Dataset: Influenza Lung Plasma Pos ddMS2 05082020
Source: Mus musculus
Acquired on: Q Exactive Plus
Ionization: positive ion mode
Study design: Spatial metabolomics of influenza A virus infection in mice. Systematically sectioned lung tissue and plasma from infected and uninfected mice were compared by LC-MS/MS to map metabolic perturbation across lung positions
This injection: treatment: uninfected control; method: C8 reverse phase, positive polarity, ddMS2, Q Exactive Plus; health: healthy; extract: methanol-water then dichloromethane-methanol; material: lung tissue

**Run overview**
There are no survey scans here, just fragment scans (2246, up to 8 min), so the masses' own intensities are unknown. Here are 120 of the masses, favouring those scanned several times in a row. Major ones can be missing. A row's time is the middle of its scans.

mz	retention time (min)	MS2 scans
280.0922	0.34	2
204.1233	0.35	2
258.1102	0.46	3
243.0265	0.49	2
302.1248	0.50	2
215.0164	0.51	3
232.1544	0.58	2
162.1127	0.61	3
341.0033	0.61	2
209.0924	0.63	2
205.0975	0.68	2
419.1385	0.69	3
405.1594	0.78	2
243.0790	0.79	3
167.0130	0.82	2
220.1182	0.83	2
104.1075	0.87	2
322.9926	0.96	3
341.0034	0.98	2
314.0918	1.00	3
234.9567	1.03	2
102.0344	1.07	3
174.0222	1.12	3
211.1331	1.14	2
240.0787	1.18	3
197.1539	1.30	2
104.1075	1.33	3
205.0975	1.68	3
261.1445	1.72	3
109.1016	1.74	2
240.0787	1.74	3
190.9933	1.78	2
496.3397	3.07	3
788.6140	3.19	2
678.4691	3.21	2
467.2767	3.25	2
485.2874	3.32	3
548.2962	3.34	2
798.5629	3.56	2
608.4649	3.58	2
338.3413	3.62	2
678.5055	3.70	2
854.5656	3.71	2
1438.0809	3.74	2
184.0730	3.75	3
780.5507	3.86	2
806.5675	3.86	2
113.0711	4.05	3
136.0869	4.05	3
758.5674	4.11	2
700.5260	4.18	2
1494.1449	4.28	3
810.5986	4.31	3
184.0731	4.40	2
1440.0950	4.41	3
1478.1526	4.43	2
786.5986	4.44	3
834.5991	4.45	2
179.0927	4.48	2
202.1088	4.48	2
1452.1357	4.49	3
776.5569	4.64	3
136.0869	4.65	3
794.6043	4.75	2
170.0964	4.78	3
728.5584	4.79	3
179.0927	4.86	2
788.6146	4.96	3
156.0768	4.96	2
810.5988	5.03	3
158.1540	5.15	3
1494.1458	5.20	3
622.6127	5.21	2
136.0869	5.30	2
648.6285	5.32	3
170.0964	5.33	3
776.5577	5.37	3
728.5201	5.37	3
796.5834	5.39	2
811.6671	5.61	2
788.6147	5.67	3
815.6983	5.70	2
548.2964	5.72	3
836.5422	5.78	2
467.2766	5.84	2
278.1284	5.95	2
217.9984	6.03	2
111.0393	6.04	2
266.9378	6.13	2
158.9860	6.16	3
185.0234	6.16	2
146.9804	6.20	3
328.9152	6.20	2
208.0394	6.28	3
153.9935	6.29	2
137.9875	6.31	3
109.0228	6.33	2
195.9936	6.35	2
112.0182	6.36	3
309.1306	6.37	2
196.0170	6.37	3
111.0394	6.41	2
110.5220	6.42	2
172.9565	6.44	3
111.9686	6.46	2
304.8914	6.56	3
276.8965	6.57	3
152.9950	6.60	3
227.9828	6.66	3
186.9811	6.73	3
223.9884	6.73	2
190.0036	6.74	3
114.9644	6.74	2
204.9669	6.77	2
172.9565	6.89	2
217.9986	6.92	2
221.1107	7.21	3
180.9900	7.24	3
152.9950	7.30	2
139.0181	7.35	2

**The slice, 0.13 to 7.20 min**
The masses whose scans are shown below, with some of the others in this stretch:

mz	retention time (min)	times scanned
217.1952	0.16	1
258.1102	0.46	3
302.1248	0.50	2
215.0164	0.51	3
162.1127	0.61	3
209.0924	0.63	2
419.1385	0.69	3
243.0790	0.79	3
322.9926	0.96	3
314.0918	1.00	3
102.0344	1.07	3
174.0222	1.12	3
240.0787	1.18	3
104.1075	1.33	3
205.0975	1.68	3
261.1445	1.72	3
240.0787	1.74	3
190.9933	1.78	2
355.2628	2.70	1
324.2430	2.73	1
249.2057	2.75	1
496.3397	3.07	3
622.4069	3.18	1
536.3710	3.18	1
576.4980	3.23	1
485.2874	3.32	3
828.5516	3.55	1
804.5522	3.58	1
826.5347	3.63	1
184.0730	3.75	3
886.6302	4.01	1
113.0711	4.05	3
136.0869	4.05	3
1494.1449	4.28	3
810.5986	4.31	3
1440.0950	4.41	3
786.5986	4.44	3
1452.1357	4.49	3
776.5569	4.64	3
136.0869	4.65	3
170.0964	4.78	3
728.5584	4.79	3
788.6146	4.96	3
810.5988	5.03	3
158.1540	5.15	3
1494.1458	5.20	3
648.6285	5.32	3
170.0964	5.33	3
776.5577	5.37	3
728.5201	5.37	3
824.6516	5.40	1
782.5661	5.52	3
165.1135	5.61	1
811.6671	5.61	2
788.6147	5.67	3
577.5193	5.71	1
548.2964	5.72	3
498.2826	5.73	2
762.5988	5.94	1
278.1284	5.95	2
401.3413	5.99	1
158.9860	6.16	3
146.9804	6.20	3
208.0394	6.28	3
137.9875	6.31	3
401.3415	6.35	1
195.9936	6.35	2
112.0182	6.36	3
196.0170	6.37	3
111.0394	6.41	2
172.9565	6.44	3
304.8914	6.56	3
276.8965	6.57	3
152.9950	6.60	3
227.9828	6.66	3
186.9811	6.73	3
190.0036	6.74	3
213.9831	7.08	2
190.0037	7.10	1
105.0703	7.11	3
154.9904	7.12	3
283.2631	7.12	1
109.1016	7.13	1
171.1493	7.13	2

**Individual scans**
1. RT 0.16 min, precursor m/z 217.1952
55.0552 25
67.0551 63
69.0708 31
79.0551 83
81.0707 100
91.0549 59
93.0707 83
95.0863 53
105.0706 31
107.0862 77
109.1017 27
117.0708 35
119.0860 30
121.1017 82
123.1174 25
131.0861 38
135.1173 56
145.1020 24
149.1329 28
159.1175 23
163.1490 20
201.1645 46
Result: Assigned product ions: 121.1017 C9H13+, 93.0707 C7H9+, 81.0707 C6H9+, 79.0551 C6H7+. The ion is C16H25+.

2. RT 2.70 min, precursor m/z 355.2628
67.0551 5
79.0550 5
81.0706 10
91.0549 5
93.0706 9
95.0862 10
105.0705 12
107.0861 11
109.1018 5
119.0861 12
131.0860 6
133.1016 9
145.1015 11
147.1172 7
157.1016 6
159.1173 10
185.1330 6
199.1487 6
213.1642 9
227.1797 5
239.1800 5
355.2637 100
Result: The ion is C24H35O2+.

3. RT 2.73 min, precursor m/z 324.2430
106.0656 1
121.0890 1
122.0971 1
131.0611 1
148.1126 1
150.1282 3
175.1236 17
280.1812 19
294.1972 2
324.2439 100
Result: The ion is C21H30N3+.

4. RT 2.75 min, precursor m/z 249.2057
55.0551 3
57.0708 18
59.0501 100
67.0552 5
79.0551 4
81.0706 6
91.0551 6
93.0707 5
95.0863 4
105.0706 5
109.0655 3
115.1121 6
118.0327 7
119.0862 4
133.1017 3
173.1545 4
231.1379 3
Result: Ion C13H29O4+, likely [M+H]+ of C13H28O4; structure open.
Chance of each structure for C13H28O4 [M+H]+: 0.06 2-[2-(2-butoxypropoxy)propoxy]propan-1-ol, CCCCOC(C)COC(C)COC(C)CO; 0.06 3-[3-(3-butoxypropoxy)propoxy]propan-1-ol, CCCCOCCCOCCCOCCCO; 0.88 none of these

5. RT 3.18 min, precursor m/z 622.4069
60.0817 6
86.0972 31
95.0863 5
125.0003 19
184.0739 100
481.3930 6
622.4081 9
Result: Assigned ions: 481.3930 C29H53O5+, 184.0739 C5H15NO4P+, 125.0003 C2H6O4P+, 95.0863 C7H11+, 86.0972 C5H12N+, 60.0817 C3H10N+. The ion is C31H61NO9P+.

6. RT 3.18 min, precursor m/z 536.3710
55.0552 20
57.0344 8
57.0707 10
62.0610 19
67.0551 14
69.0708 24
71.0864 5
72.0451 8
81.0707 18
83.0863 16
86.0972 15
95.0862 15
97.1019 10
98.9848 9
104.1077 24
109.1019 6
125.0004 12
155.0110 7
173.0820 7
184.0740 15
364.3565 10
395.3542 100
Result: The ion is C27H55NO7P+.

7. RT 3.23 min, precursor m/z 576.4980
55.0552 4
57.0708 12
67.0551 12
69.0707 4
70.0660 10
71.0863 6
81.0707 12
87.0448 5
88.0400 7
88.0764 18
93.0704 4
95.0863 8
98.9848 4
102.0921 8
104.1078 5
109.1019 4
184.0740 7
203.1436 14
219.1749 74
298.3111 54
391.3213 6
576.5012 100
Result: The ion is best explained as C36H66NO4+.

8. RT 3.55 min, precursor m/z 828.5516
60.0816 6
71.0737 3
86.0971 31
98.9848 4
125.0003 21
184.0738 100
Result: Peaks explained: 184.0738 C5H15NO4P+, 86.0971 C5H12N+. Lipid: PC 40:9 (C48H78NO8P, [M+H]+).

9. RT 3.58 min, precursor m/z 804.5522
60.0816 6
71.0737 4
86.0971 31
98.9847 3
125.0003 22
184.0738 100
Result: Assigned ions: 184.0738 C5H15NO4P+, 125.0003 C2H6O4P+, 86.0971 C5H12N+, 60.0816 C3H10N+. Level 3: PC 38:7 | C46H78NO8P | [M+H]+.

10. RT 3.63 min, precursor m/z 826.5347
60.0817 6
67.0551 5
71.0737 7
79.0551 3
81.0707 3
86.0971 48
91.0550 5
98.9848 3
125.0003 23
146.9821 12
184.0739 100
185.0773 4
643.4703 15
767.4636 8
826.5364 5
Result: Appears at about the same time as scan 9, and the two masses fit one molecule, C46H78NO8P, as [M+H]+ there and [M+Na]+ here. That would make the ion C46H78NNaO8P+.

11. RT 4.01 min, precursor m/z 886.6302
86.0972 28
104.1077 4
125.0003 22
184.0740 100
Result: Fragments: 184.0740 C5H15NO4P+, 125.0003 C2H6O4P+, 86.0972 C5H12N+. Fragments are those of a phosphatidylcholine. Mass fits PC 44:8, C52H88NO8P, as [M+H]+.

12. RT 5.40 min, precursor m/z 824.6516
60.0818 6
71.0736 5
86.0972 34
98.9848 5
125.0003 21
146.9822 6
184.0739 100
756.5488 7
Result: Ion C48H91NO7P+, likely [M+H]+ of C48H90NO7P; structure open.

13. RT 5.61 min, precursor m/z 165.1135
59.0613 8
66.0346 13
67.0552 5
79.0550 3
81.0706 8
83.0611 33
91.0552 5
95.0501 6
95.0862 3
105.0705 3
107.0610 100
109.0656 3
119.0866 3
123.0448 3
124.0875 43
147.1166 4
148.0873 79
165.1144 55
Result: Peaks explained: 148.0873 C8H10N3+, 124.0875 C6H10N3+, 107.0610 C6H7N2+, 83.0611 C4H7N2+. The ion is C8H13N4+.

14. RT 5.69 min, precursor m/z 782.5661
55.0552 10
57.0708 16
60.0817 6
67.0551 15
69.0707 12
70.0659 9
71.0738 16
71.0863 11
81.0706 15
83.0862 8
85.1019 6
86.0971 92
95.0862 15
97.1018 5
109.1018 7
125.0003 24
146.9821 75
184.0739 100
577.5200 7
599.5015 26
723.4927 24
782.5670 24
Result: Peaks explained: 146.9821 C2H5NaO4P+, 86.0971 C5H12N+. The ion is C42H82NNaO8P+. Likely class: Glycerophospholipids.

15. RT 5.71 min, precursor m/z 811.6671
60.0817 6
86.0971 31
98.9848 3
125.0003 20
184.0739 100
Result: Fragments are those of a sphingomyelin. Mass fits SM 42:3;O2, C47H91N2O6P, as [M+H]+. Only the total of carbons and double bonds is known.

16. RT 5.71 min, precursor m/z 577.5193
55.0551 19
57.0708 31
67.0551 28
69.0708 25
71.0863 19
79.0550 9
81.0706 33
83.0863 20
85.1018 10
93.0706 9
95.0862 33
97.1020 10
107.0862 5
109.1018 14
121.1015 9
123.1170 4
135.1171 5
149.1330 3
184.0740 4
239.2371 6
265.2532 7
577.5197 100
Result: Assigned ions: 95.0862 C7H11+, 81.0706 C6H9+, 67.0551 C5H7+, 57.0708 C4H9+. Best ion formula, uncertain: C37H69O4+.

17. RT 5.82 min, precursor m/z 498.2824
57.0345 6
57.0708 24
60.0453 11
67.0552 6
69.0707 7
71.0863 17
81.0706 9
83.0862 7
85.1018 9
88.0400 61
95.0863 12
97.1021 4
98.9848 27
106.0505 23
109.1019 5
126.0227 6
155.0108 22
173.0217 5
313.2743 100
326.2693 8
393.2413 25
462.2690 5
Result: [M+H]+ of LPS 16:0, C22H44NO9P.

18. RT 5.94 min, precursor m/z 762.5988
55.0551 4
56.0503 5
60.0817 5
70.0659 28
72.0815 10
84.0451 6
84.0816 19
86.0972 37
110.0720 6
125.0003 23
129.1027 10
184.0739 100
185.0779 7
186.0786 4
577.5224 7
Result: [M+H]+ of PC 34:0, C42H84NO8P (rule-based lipid annotation).

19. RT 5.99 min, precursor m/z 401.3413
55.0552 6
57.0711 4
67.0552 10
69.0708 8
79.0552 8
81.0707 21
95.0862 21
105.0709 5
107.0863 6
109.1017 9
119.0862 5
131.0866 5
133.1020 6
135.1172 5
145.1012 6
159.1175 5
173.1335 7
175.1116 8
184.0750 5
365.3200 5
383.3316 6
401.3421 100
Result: Ion C27H45O2+, likely [M+H]+ of C27H44O2; structure open.
Chance of each structure for C27H44O2 [M+H]+: 0.07 5alpha-Cholestane-3,6-dione, CC(C)CCCC(C)C1CCC2C3CC(=O)C4CC(=O)CCC4(C)C3CCC12C; 0.05 CC(C)CCCC(C)C1CCC2C1(C)CCC1C3(C)CCC(O)CC3=CC3OC312; 0.04 7-Dehydrocholesterol 5,6-oxide, CC(C)CCCC(C)C1CCC2C3=CC4OC45CC(O)CCC5(C)C3CCC21C; 0.04 CC(C)CCCC(C)C1CCC2C3CC(=O)C4C(=O)CCCC4(C)C3CCC12C; 0.03 C=C1CC(O)C(O)CC1=CC=C1CCCC2(C)C1CCC2C(C)CCCC(C)C; 0.77 none of these

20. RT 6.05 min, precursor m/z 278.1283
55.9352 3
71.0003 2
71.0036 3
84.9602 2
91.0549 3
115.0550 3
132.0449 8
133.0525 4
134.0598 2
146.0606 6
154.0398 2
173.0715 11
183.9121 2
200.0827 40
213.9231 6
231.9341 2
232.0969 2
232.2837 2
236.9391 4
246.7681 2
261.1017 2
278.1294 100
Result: [M+H]+ of C17H15N3O: Coelenteramine, Nc1ncc(-c2ccc(O)cc2)nc1Cc1ccccc1.
Chance of each structure for C17H15N3O [M+H]+: 0.92 Coelenteramine, Nc1ncc(-c2ccc(O)cc2)nc1Cc1ccccc1; 0.08 none of these

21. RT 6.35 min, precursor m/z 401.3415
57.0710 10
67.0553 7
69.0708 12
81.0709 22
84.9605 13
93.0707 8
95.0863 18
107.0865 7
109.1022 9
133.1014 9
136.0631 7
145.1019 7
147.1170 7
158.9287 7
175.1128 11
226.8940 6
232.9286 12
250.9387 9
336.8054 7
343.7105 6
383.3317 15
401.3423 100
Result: The ion is C27H45O2+.

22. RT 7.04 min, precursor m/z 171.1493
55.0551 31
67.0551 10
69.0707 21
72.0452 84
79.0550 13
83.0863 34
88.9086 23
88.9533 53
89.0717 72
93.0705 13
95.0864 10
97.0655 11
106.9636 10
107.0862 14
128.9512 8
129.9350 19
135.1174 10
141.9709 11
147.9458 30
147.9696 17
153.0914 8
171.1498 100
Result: Peaks explained: 89.0717 C3H9N2O+, 83.0863 C6H11+, 72.0452 C3H6NO+. Ion C9H19N2O+, likely [M+H]+ of C9H18N2O; structure open.
Chance of each structure for C9H18N2O [M+H]+: 0.15 3-Cyclohexyl-1,1-dimethylurea, CN(C)C(=O)NC1CCCCC1; 0.85 none of these

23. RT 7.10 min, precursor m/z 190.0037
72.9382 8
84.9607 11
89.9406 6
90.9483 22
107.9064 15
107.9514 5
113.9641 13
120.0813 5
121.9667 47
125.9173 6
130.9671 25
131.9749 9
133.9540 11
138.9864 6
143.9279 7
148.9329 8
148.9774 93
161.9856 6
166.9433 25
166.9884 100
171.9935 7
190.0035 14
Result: Likely inorganic or metal-containing ion.

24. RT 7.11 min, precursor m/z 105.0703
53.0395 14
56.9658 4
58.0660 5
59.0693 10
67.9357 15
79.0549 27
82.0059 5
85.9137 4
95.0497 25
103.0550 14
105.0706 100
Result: The ion is C8H9+.

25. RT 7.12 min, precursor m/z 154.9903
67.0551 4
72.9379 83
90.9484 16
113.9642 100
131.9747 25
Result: Likely inorganic or metal-containing ion.

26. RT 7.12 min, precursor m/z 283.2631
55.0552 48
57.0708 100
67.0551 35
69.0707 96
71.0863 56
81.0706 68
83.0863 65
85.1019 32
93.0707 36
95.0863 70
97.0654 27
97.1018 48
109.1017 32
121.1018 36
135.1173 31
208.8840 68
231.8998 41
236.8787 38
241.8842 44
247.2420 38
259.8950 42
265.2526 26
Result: The ion is C18H35O2+.

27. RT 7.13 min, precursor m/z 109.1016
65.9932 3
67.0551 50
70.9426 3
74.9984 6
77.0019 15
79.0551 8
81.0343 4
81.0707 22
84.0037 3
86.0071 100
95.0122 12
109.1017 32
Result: Neutral losses: C2H4 to 81.0707, C3H6 to 67.0551. Fragment formulas: 81.0707 C6H9+, 67.0551 C5H7+. Best ion formula, uncertain: C8H13+. Much of the strong signal is not assigned to this ion.

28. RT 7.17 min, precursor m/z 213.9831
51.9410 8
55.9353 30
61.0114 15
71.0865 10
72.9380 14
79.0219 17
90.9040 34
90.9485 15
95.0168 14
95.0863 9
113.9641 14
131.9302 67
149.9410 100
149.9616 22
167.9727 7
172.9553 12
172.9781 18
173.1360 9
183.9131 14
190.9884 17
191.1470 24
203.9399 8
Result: Likely inorganic or metal-containing ion.

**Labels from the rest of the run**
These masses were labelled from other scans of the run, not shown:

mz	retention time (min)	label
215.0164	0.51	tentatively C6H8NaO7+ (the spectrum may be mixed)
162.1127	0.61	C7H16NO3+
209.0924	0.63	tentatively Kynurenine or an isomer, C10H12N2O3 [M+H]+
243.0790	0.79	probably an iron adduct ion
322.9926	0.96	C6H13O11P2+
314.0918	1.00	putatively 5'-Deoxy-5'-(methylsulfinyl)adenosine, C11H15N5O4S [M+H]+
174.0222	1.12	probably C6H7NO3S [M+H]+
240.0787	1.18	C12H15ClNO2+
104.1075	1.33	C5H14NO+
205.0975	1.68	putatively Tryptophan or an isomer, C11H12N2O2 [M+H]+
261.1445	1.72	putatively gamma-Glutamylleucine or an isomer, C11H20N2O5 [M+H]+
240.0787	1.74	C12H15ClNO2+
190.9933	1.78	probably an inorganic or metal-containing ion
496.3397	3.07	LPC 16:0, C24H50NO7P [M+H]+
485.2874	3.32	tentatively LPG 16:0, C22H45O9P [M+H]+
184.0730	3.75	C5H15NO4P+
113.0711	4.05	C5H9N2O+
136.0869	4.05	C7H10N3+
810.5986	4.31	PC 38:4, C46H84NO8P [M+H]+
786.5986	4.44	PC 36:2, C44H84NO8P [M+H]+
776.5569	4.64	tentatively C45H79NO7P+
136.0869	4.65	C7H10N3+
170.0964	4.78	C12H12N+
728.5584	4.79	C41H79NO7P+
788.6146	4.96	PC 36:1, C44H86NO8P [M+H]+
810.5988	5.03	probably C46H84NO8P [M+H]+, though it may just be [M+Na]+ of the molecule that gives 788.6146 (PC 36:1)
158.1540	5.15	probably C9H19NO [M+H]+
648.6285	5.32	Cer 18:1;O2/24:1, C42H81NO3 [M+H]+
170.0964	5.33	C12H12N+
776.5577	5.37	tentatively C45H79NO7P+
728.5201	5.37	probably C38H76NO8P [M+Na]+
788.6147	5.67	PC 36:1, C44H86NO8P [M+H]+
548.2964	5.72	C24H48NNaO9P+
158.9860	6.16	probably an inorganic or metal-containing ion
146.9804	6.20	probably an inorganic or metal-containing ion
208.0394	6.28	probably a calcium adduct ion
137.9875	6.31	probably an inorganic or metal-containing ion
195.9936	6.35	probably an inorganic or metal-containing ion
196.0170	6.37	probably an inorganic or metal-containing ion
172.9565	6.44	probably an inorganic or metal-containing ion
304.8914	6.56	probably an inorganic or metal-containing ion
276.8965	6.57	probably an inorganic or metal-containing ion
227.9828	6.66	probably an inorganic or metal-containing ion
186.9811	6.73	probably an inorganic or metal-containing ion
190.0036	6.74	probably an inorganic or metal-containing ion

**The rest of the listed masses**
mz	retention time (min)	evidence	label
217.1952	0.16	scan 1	C16H25+
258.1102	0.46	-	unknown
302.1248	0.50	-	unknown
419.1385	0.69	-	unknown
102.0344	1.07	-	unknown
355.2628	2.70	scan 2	C24H35O2+
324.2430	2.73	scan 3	C21H30N3+
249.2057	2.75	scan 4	probably C13H28O4 [M+H]+
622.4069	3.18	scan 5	C31H61NO9P+
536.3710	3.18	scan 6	C27H55NO7P+
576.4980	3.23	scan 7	C36H66NO4+
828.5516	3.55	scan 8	PC 40:9, C48H78NO8P [M+H]+
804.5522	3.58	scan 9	PC 38:7, C46H78NO8P [M+H]+
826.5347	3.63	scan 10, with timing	probably [M+Na]+ of the molecule that gives 804.5522 (PC 38:7)
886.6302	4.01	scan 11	PC 44:8, C52H88NO8P [M+H]+
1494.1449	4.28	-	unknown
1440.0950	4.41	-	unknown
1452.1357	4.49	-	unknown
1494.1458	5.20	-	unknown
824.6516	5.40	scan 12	probably C48H90NO7P [M+H]+
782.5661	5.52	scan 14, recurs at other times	C42H82NNaO8P+ (perhaps background, or a peak's tail)
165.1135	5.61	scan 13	C8H13N4+
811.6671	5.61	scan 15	SM 42:3;O2, C47H91N2O6P [M+H]+
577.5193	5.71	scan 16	tentatively C37H69O4+
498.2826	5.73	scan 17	LPS 16:0, C22H44NO9P [M+H]+
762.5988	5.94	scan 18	PC 34:0, C42H84NO8P [M+H]+
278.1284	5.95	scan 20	Coelenteramine, C17H15N3O [M+H]+
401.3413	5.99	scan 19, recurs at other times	probably C27H44O2 [M+H]+ (perhaps background, or a peak's tail)
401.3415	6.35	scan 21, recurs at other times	C27H45O2+ (perhaps background, or a peak's tail)
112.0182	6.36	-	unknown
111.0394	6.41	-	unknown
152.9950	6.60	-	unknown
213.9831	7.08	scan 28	probably an inorganic or metal-containing ion
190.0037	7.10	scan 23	probably an inorganic or metal-containing ion
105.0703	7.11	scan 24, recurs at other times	probably C8H9+ (perhaps background, or a peak's tail)
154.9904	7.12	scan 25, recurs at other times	probably an inorganic or metal-containing ion (perhaps background, or a peak's tail)
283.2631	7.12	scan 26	C18H35O2+
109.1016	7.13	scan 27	tentatively C8H13+ (the spectrum may be mixed)
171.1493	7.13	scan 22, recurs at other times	probably C9H18N2O [M+H]+ (perhaps background, or a peak's tail)

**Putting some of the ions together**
- At 3.58 min, 2 masses probably come from one molecule, PC 38:7 (C46H78NO8P): 804.5522 [M+H]+ and 826.5347 [M+Na]+.